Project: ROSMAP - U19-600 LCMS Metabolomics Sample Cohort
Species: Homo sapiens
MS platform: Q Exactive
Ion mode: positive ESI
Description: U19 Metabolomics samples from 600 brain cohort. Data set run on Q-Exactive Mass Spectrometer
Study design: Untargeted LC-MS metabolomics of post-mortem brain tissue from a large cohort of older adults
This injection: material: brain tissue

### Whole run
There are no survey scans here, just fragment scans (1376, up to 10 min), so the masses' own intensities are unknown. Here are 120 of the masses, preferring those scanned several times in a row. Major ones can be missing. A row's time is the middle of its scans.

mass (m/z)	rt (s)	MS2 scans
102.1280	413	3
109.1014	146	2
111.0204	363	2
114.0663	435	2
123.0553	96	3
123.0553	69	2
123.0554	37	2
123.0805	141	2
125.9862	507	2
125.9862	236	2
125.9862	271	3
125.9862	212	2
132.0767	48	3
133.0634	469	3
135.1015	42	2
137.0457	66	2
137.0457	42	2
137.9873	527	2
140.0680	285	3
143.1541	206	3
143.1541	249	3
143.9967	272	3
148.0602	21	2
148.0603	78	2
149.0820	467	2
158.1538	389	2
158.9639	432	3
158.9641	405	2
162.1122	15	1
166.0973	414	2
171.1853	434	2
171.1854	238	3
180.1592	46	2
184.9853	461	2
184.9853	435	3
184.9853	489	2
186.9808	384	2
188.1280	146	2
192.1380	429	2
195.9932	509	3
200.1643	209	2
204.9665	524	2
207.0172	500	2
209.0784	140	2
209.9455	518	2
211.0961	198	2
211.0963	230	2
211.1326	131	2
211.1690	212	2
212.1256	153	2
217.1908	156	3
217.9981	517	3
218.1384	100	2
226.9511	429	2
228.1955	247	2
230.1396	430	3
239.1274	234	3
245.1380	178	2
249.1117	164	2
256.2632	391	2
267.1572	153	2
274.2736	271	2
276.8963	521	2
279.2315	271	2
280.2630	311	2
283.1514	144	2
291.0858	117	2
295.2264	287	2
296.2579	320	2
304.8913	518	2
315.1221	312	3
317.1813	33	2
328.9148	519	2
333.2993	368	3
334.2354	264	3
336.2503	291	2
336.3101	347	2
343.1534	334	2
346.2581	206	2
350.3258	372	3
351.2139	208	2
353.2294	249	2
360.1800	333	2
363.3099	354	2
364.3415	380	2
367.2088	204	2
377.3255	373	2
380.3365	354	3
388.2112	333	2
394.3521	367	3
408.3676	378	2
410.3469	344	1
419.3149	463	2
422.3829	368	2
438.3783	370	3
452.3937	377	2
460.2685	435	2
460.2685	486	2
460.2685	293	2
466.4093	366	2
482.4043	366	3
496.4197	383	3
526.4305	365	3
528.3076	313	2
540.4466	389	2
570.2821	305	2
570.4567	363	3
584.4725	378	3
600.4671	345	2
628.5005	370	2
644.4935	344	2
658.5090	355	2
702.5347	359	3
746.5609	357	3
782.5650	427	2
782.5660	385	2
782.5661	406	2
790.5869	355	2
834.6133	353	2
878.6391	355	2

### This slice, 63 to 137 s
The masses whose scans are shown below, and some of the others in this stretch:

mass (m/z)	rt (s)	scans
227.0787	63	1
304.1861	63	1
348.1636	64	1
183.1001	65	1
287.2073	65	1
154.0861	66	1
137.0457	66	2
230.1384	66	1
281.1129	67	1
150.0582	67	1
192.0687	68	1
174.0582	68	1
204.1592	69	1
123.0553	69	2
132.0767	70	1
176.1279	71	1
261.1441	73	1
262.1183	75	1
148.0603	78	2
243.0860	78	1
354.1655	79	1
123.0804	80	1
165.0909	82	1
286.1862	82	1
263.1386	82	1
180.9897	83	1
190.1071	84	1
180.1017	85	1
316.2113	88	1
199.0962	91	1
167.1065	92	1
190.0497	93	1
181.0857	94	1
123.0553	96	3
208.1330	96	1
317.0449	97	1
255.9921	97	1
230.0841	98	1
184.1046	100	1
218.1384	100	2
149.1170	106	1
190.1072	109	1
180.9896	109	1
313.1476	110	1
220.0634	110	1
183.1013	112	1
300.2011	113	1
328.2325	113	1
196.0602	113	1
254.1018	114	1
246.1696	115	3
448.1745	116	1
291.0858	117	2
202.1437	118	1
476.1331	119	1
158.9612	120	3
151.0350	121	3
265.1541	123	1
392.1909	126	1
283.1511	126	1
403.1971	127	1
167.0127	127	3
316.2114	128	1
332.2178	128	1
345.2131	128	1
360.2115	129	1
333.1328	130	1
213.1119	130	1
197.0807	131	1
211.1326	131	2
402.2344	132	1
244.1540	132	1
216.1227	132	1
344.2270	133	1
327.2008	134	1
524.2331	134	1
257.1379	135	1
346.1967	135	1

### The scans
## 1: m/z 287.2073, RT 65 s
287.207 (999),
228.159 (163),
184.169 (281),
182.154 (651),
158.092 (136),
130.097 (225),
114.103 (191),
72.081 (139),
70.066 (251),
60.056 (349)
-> Likely formula C13H26N4O3 ([M+H]+, ion C13H27N4O3+). Class: Carboxylic acids and derivatives.
Assigned peaks: 70.066: C4H8N+; 72.081: C4H10N+; 114.103: C5H12N3+; 130.097: C5H12N3O+; 158.092: C6H12N3O2+; 182.154: C11H20NO+; 184.169: C11H22NO+; 228.159: C12H22NO3+; 287.207: precursor

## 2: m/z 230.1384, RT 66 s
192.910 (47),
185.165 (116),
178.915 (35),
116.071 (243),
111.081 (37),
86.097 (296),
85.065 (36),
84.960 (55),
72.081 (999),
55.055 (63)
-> Likely formula C11H19NO4 ([M+H]+, ion C11H20NO4+). Class: Carboxylic acids and derivatives.
Assigned peaks: 55.055: C4H7+; 72.081: C4H10N+; 86.097: C5H12N+; 116.071: C5H10NO2+

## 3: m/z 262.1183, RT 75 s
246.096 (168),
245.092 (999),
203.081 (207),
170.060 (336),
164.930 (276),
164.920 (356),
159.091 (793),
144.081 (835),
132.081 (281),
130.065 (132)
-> C13H15N3O3, [M+H]+: Trp-gly or an isomer (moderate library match). NC(Cc1c[nH]c2ccccc12)C(=O)NCC(=O)O.
Assigned peaks: 130.065: C9H8N+; 132.081: C9H10N+; 144.081: C10H10N+; 159.091: C10H11N2+; 170.060: C11H8NO+; 203.081: C11H11N2O2+; 245.092: C13H13N2O3+

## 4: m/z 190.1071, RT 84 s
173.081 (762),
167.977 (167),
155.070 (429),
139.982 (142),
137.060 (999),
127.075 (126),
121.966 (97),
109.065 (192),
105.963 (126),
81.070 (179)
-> Likely formula C8H12O4 ([M+NH4]+, ion C8H16NO4+).
Assigned peaks: 81.070: C6H9+; 109.065: C7H9O+; 127.075: C7H11O2+; 137.060: C8H9O2+; 155.070: C8H11O3+; 173.081: C8H13O4+

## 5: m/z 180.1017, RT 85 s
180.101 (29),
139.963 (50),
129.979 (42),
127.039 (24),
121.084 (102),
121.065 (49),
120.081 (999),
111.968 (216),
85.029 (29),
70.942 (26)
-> Best structure, with high confidence: Methyl l-phenylalaninate, COC(=O)C(N)Cc1ccccc1 (C10H13NO2, [M+H]+). Class: Carboxylic acids and derivatives.
Ranked candidates for C10H13NO2 [M+H]+: Methyl l-phenylalaninate, COC(=O)C(N)Cc1ccccc1 0.99; none of these 0.01
Assigned peaks: 120.081: C8H10N+ phenylalanine immonium; 121.065: C8H9O+; 180.101: precursor

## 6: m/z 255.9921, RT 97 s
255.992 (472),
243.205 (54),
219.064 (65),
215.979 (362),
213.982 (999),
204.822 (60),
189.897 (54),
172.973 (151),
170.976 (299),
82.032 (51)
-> Likely inorganic or metal-containing ion.

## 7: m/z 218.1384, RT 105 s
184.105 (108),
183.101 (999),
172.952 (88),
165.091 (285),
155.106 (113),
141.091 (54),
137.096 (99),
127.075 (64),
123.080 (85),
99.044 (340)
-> Likely formula C10H16O4 ([M+NH4]+, ion C10H20NO4+).
Ranked candidates for C10H16O4 [M+NH4]+: 6,9-dioxo-decanoic acid, CC(=O)CCC(=O)CCCCC(=O)O 0.18; none of these 0.82
Assigned peaks: 99.044: C5H7O2+; 123.080: C8H11O+; 127.075: C7H11O2+; 137.096: C9H13O+; 141.091: C8H13O2+; 155.106: C9H15O2+; 165.091: C10H13O2+; 183.101: C10H15O3+

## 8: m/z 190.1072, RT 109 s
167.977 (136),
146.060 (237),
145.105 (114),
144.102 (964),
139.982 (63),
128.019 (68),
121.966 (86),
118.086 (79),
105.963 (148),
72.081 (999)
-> The ion is C8H16NO4+. Class: Carboxylic acids and derivatives.
Assigned peaks: 72.081: C4H10N+; 118.086: C5H12NO2+; 144.102: C7H14NO2+

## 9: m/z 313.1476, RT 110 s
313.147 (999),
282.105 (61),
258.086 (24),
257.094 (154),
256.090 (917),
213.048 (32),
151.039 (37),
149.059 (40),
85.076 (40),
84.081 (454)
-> Neutral formula C17H20N4S ([M+H]+); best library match olanzapine, SMILES Cc1cc2c(s1)Nc1ccccc1N=C2N1CCN(C)CC1. Could also be Cc1cc2c(s1)=Nc1ccccc1NC=2N1CCN(C)CC1.
Assigned peaks: 84.081: C5H10N+; 85.076: C4H9N2+; 213.048: C12H9N2S+; 256.090: C14H14N3S+; 282.105: C16H16N3S+; 313.147: precursor

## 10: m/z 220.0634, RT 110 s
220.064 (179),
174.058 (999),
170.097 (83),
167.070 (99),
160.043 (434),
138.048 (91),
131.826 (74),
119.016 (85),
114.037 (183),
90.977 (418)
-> Likely formula C8H13NO4S ([M+H]+, ion C8H14NO4S+). Class: Carboxylic acids and derivatives. A better scan would help confirm this.
Assigned peaks: 114.037: C5H8NS+; 119.016: C4H7O2S+; 160.043: C6H10NO2S+; 174.058: C7H12NO2S+; 220.064: precursor

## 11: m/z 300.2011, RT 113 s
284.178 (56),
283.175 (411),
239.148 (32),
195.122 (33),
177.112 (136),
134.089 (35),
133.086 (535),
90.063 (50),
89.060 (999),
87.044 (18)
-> Best structure, with high confidence: Hexaethylene glycol, OCCOCCOCCOCCOCCOCCO (C12H26O7, [M+NH4]+). Class: Organooxygen compounds.
Ranked candidates for C12H26O7 [M+NH4]+: Hexaethylene glycol, OCCOCCOCCOCCOCCOCCO 0.94; none of these 0.06
Assigned peaks: 89.060: C4H9O2+ (*CCOCCO); 133.086: C6H13O3+ (*CCOCCOCCO); 283.175: C12H27O7+

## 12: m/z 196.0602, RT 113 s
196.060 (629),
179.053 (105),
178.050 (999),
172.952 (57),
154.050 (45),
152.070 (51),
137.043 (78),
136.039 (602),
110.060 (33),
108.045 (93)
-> Level 2: N-Acetyl Mesalazine | C9H9NO4 | [M+H]+ | c1cc(NC(C)=O)cc(C(=O)O)c1O Stereochemistry is not determined. (Benzenoids / Benzene and substituted derivatives).
Assigned peaks: 108.045: C6H6NO+; 136.039: C7H6NO2+; 152.070: C8H10NO2+; 154.050: C7H8NO3+; 178.050: C9H8NO3+; 196.060: precursor

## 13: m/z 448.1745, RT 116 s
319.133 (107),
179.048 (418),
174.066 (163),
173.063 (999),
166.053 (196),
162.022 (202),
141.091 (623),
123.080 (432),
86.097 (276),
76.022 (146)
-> Ion formula probably C18H30N3O8S+.
Assigned peaks: 76.022: C2H6NS+; 86.097: C5H12N+; 123.080: C8H11O+; 141.091: C8H13O2+; 162.022: C5H8NO3S+; 166.053: C5H12NO3S+; 173.063: C8H13O2S+; 179.048: C5H11N2O3S+; 319.133: C13H23N2O5S+

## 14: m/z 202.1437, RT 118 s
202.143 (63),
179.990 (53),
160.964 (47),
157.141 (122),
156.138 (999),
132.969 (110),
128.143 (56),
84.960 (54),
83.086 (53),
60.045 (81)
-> The ion is C10H20NO3+.
Assigned peaks: 60.045: C2H6NO+; 83.086: C6H11+; 128.143: C8H18N+; 156.138: C9H18NO+; 202.143: precursor

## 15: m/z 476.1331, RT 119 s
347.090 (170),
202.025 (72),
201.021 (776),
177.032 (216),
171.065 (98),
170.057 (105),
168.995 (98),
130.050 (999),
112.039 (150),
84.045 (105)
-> Likely formula C18H25N3O10S ([M+H]+, ion C18H26N3O10S+). Class: Carboxylic acids and derivatives.
Assigned peaks: 84.045: C4H6NO+; 112.039: C5H6NO2+; 130.050: C5H8NO3+; 168.995: C7H5O3S+; 171.065: C8H11O4+; 177.032: C5H9N2O3S+; 201.021: C8H9O4S+; 347.090: C13H19N2O7S+

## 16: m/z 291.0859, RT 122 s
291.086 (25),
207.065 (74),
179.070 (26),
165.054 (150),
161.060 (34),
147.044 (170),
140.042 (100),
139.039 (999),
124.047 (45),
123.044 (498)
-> epicatechin, C15H14O6, [M+H]+, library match (level 2). SMILES Oc1cc(O)c2c(c1)OC(c1ccc(O)c(O)c1)C(O)C2 Alternative with the same formula: 3`,4,4`,5,7-Pentahydroxyflavan (Oc1cc(O)c2c(c1)OC(c1ccc(O)c(O)c1)CC2O). Compound class: Phenylpropanoids and polyketides / Flavonoids.
Assigned peaks: 123.044: C7H7O2+; 139.039: C7H7O3+; 147.044: C9H7O2+; 161.060: C10H9O2+; 165.054: C9H9O3+; 179.070: C10H11O3+; 207.065: C11H11O4+; 291.086: precursor

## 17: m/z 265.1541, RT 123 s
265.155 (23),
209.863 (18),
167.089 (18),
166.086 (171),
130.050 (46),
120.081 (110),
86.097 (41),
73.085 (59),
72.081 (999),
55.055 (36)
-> Putatively Valylphenylalanine (C14H20N2O3, [M+H]+): CC(C)C(N)C(=O)NC(Cc1ccccc1)C(=O)O.
Assigned peaks: 55.055: C4H7+; 72.081: C4H10N+ valine immonium; 86.097: C5H12N+; 120.081: C8H10N+ phenylalanine immonium; 166.086: C9H12NO2+ (*NC(Cc1ccccc1)C(=O)O); 265.155: precursor

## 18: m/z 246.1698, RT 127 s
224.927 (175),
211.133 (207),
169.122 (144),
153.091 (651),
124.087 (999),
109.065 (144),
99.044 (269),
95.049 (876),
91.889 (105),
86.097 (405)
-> The ion is C12H24NO4+.
Assigned peaks: 95.049: C6H7O+; 99.044: C5H7O2+; 109.065: C7H9O+; 153.091: C9H13O2+; 169.122: C10H17O2+; 211.133: C12H19O3+

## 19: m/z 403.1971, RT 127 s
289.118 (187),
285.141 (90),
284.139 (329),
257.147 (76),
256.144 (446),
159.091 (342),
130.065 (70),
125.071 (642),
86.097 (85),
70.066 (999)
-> [M+H]+ of C20H26N4O5; probably CC(O)C(NC(=O)C(Cc1c[nH]c2ccccc12)NC(=O)C1CCCN1)C(=O)O or a near isomer. Class: Carboxylic acids and derivatives.
Assigned peaks: 70.066: C4H8N+; 86.097: C5H12N+; 125.071: C6H9N2O+; 130.065: C9H8N+; 159.091: C10H11N2+; 256.144: C15H18N3O+

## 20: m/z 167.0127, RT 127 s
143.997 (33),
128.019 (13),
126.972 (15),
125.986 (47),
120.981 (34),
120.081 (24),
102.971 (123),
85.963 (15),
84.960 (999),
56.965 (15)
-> Likely inorganic or metal-containing ion.

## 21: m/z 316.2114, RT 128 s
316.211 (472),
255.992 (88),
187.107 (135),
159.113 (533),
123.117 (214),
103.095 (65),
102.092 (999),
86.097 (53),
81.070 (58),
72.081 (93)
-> Ion formula probably C16H30NO5+. A better scan would help confirm this.
Assigned peaks: 72.081: C4H10N+; 81.070: C6H9+; 86.097: C5H12N+; 102.092: C5H12NO+; 123.117: C9H15+; 316.211: precursor

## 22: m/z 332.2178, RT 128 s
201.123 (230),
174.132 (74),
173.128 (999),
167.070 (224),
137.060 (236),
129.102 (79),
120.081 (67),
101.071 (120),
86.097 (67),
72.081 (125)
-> Likely formula C15H29N3O5 ([M+H]+, ion C15H30N3O5+).
Ranked candidates for C15H29N3O5 [M+H]+: Thr-Val-Leu, CC(C)CC(NC(=O)C(NC(=O)C(N)C(C)O)C(C)C)C(=O)O 0.16; Thr-Val-Ile, CCC(C)C(NC(=O)C(NC(=O)C(N)C(C)O)C(C)C)C(=O)O 0.09; none of these 0.75
Assigned peaks: 72.081: C4H10N+; 86.097: C5H12N+; 101.071: C4H9N2O+; 120.081: C8H10N+; 129.102: C6H13N2O+; 137.060: C8H9O2+; 167.070: C9H11O3+; 173.128: C8H17N2O2+; 201.123: C9H17N2O3+

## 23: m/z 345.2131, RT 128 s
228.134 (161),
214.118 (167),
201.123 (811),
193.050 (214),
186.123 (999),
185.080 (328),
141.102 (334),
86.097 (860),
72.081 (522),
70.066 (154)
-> Likely formula C15H28N4O5 ([M+H]+, ion C15H29N4O5+).
Assigned peaks: 70.066: C4H8N+; 72.081: C4H10N+; 86.097: C5H12N+; 141.102: C7H13N2O+; 185.080: C9H13O4+; 186.123: C8H16N3O2+; 201.123: C9H17N2O3+; 214.118: C9H16N3O3+; 228.134: C10H18N3O3+

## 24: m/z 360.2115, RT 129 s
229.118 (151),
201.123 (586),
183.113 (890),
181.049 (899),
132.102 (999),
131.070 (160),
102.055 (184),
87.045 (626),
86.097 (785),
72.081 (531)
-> Likely formula C16H29N3O6 ([M+H]+, ion C16H30N3O6+).
Ranked candidates for C16H29N3O6 [M+H]+: Glu-Val-Leu, CC(C)CC(NC(=O)C(NC(=O)C(N)CCC(=O)O)C(C)C)C(=O)O 0.09; Glu-Val-Ile, CCC(C)C(NC(=O)C(NC(=O)C(N)CCC(=O)O)C(C)C)C(=O)O 0.03; none of these 0.88
Assigned peaks: 72.081: C4H10N+; 86.097: C5H12N+; 87.045: C4H7O2+; 102.055: C4H8NO2+; 131.070: C6H11O3+; 132.102: C6H14NO2+; 181.049: C9H9O4+; 183.113: C9H15N2O2+; 201.123: C9H17N2O3+; 229.118: C10H17N2O4+

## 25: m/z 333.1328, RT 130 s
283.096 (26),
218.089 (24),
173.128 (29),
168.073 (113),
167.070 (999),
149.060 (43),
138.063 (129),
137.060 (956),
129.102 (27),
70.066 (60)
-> The ion is C18H21O6+. A better scan would help confirm this.
Assigned peaks: 137.060: C8H9O2+; 149.060: C9H9O2+; 167.070: C9H11O3+

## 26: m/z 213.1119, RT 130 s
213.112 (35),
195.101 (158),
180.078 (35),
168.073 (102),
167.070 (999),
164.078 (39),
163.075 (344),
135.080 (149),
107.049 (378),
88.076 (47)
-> [M+H]+ of C11H16O4; best candidate, uncertain: 4-(3-hydroxypropyl)-2,6-dimethoxyphenol, COc1cc(CCCO)cc(OC)c1O.
Ranked candidates for C11H16O4 [M+H]+: 4-(3-hydroxypropyl)-2,6-dimethoxyphenol, COc1cc(CCCO)cc(OC)c1O 0.69; none of these 0.31
Assigned peaks: 107.049: C7H7O+; 135.080: C9H11O+; 163.075: C10H11O2+; 167.070: C9H11O3+; 195.101: C11H15O3+; 213.112: precursor

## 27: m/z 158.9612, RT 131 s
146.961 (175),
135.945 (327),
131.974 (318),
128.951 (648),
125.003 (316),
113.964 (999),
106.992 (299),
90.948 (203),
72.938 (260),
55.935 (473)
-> Likely inorganic or metal-containing ion.

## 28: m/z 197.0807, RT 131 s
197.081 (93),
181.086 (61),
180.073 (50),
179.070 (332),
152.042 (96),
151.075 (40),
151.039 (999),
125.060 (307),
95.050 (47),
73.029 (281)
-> Likely formula C10H12O4 ([M+H]+, ion C10H13O4+).
Ranked candidates for C10H12O4 [M+H]+: beta-Hydroxypropiovanillone, COc1cc(C(=O)CCO)ccc1O 0.12; none of these 0.88
Assigned peaks: 73.029: C3H5O2+; 95.050: C6H7O+; 125.060: C7H9O2+; 151.039: C8H7O3+; 179.070: C10H11O3+; 197.081: precursor

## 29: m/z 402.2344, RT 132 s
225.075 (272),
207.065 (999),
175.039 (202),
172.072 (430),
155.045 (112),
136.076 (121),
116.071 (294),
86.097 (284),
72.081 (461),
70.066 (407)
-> Ion formula probably C17H32N5O6+.
Assigned peaks: 70.066: C4H8N+; 72.081: C4H10N+; 86.097: C5H12N+; 116.071: C5H10NO2+; 136.076: C8H10NO+; 155.045: C6H7N2O3+; 172.072: C6H10N3O3+; 175.039: C10H7O3+; 207.065: C11H11O4+; 225.075: C11H13O5+

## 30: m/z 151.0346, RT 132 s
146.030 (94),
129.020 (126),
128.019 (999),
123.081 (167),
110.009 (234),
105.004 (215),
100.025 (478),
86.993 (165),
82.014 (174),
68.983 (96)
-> Probably not a sample metabolite as such: magnesium adduct ion, MgC5H7N2O2+.

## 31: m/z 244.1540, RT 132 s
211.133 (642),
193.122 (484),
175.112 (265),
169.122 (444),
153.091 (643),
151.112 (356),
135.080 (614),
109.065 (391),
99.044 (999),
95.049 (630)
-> The ion is C12H22NO4+.
Assigned peaks: 95.049: C6H7O+; 99.044: C5H7O2+; 109.065: C7H9O+; 135.080: C9H11O+; 151.112: C10H15O+; 153.091: C9H13O2+; 169.122: C10H17O2+

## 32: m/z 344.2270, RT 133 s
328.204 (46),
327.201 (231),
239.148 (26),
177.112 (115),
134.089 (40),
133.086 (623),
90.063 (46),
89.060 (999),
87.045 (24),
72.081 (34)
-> Best structure, with high confidence: heptaethylene glycol, OCCOCCOCCOCCOCCOCCOCCO (C14H30O8, [M+NH4]+). Class: Organooxygen compounds.
Ranked candidates for C14H30O8 [M+NH4]+: heptaethylene glycol, OCCOCCOCCOCCOCCOCCOCCO 0.96; none of these 0.04
Assigned peaks: 89.060: C4H9O2+ (*CCOCCO); 133.086: C6H13O3+ (*CCOCCOCCO); 177.112: C8H17O4+ (*CCOCCOCCOCCO); 327.201: C14H31O8+

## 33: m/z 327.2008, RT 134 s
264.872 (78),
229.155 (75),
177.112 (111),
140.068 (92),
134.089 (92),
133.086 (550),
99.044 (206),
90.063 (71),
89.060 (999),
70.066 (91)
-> Elutes with scan 32, and the two masses fit one molecule, C14H30O8, as [M+NH4]+ there and [M+H]+ here. [M+H]+ of C14H30O8; best candidate, uncertain: heptaethylene glycol, OCCOCCOCCOCCOCCOCCOCCO. A better scan would help confirm this.
Ranked candidates for C14H30O8 [M+H]+: heptaethylene glycol, OCCOCCOCCOCCOCCOCCOCCO 0.67; none of these 0.33
Assigned peaks: 89.060: C4H9O2+; 99.044: C5H7O2+; 133.086: C6H13O3+; 177.112: C8H17O4+

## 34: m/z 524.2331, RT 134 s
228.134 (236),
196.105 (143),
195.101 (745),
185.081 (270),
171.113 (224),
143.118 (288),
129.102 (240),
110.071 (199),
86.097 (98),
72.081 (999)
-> The ion is C22H38NO13+.
Assigned peaks: 185.081: C9H13O4+; 195.101: C11H15O3+

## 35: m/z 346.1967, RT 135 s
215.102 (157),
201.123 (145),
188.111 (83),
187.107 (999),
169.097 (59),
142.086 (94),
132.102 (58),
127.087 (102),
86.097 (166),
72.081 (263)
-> [M+H]+ of C15H27N3O6; a weak lead is Asp-Val-Leu, CC(C)CC(NC(=O)C(NC(=O)C(N)CC(=O)O)C(C)C)C(=O)O or something close to it. Class: Polypeptides.
Ranked candidates for C15H27N3O6 [M+H]+: Asp-Val-Leu, CC(C)CC(NC(=O)C(NC(=O)C(N)CC(=O)O)C(C)C)C(=O)O 0.29; Asp-Val-Ile, CCC(C)C(NC(=O)C(NC(=O)C(N)CC(=O)O)C(C)C)C(=O)O 0.12; none of these 0.59
Assigned peaks: 72.081: C4H10N+; 86.097: C5H12N+; 127.087: C6H11N2O+; 132.102: C6H14NO2+; 142.086: C7H12NO2+; 169.097: C8H13N2O2+; 187.107: C8H15N2O3+; 201.123: C9H17N2O3+; 215.102: C9H15N2O4+

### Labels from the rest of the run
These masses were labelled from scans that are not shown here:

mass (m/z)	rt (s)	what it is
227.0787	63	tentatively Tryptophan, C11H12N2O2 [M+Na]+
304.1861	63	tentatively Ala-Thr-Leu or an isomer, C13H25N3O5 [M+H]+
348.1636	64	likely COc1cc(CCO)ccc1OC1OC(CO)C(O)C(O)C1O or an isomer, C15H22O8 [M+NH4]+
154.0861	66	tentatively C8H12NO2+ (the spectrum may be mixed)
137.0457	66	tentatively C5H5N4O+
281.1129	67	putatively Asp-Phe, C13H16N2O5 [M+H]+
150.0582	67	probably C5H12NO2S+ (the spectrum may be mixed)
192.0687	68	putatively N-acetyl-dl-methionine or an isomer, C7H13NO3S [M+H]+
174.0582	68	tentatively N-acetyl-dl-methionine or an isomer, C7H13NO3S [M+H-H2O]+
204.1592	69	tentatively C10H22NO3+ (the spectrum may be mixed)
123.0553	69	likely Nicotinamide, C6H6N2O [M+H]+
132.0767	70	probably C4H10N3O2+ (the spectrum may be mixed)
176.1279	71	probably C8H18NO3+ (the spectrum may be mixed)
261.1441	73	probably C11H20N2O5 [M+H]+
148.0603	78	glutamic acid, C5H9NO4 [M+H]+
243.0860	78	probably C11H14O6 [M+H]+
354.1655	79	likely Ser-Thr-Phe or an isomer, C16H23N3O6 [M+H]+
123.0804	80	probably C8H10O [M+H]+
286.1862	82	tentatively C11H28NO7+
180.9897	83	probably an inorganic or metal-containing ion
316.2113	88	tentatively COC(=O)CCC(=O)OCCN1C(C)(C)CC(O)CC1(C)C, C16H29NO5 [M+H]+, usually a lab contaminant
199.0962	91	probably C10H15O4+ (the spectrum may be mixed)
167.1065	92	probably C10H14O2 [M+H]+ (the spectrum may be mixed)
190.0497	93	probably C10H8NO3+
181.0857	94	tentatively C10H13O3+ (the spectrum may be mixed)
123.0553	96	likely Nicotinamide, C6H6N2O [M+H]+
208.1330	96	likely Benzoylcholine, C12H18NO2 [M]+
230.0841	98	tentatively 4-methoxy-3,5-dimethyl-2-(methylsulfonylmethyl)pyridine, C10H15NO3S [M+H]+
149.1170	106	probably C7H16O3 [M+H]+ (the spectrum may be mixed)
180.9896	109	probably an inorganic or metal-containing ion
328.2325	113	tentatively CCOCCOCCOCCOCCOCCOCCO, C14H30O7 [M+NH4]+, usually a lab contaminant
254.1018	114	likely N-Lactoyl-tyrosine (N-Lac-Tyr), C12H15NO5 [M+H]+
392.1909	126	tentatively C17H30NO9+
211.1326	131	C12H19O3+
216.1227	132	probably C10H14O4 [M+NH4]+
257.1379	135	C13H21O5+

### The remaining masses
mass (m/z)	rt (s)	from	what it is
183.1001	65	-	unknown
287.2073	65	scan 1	probably C13H26N4O3 [M+H]+
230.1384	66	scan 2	probably C11H19NO4 [M+H]+
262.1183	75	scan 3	tentatively Trp-gly or an isomer, C13H15N3O3 [M+H]+
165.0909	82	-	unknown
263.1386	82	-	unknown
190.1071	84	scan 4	probably C8H12O4 [M+NH4]+
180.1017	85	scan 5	Methyl l-phenylalaninate, C10H13NO2 [M+H]+
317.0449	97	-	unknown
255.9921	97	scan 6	probably an inorganic or metal-containing ion
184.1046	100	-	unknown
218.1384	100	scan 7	probably C10H16O4 [M+NH4]+
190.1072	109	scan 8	C8H16NO4+
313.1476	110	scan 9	putatively olanzapine or an isomer, C17H20N4S [M+H]+
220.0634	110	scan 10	probably C8H13NO4S [M+H]+
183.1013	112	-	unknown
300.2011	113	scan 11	Hexaethylene glycol, C12H26O7 [M+NH4]+, usually a lab contaminant
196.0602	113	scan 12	putatively N-Acetyl Mesalazine, C9H9NO4 [M+H]+
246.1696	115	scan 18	C12H24NO4+
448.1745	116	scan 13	tentatively C18H30N3O8S+
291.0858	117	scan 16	putatively epicatechin or an isomer, C15H14O6 [M+H]+
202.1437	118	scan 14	C10H20NO3+
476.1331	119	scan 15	probably C18H25N3O10S [M+H]+
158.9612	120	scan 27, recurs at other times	probably an inorganic or metal-containing ion (perhaps background, or a peak's tail)
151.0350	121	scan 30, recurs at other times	probably a magnesium adduct ion (perhaps background, or a peak's tail)
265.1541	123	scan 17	putatively Valylphenylalanine, C14H20N2O3 [M+H]+
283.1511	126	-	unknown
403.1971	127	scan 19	likely CC(O)C(NC(=O)C(Cc1c[nH]c2ccccc12)NC(=O)C1CCCN1)C(=O)O or an isomer, C20H26N4O5 [M+H]+
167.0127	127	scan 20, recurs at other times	probably an inorganic or metal-containing ion (perhaps background, or a peak's tail)
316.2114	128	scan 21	tentatively C16H30NO5+
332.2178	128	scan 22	probably C15H29N3O5 [M+H]+
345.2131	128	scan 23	probably C15H28N4O5 [M+H]+
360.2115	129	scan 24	probably C16H29N3O6 [M+H]+
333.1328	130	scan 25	probably C18H21O6+
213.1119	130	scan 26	tentatively 4-(3-hydroxypropyl)-2,6-dimethoxyphenol, C11H16O4 [M+H]+
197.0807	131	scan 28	probably C10H12O4 [M+H]+
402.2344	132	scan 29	tentatively C17H32N5O6+
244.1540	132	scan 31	C12H22NO4+
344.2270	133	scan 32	heptaethylene glycol, C14H30O8 [M+NH4]+, usually a lab contaminant
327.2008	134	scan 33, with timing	probably [M+H]+ of the molecule that gives 344.2270 (heptaethylene glycol), usually a lab contaminant
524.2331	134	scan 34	C22H38NO13+
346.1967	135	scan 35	tentatively Asp-Val-Leu or an isomer, C15H27N3O6 [M+H]+

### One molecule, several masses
- At 133 s, 2 masses probably come from one molecule, heptaethylene glycol (C14H30O8), usually a lab contaminant: 344.2270 [M+NH4]+ and 327.2008 [M+H]+.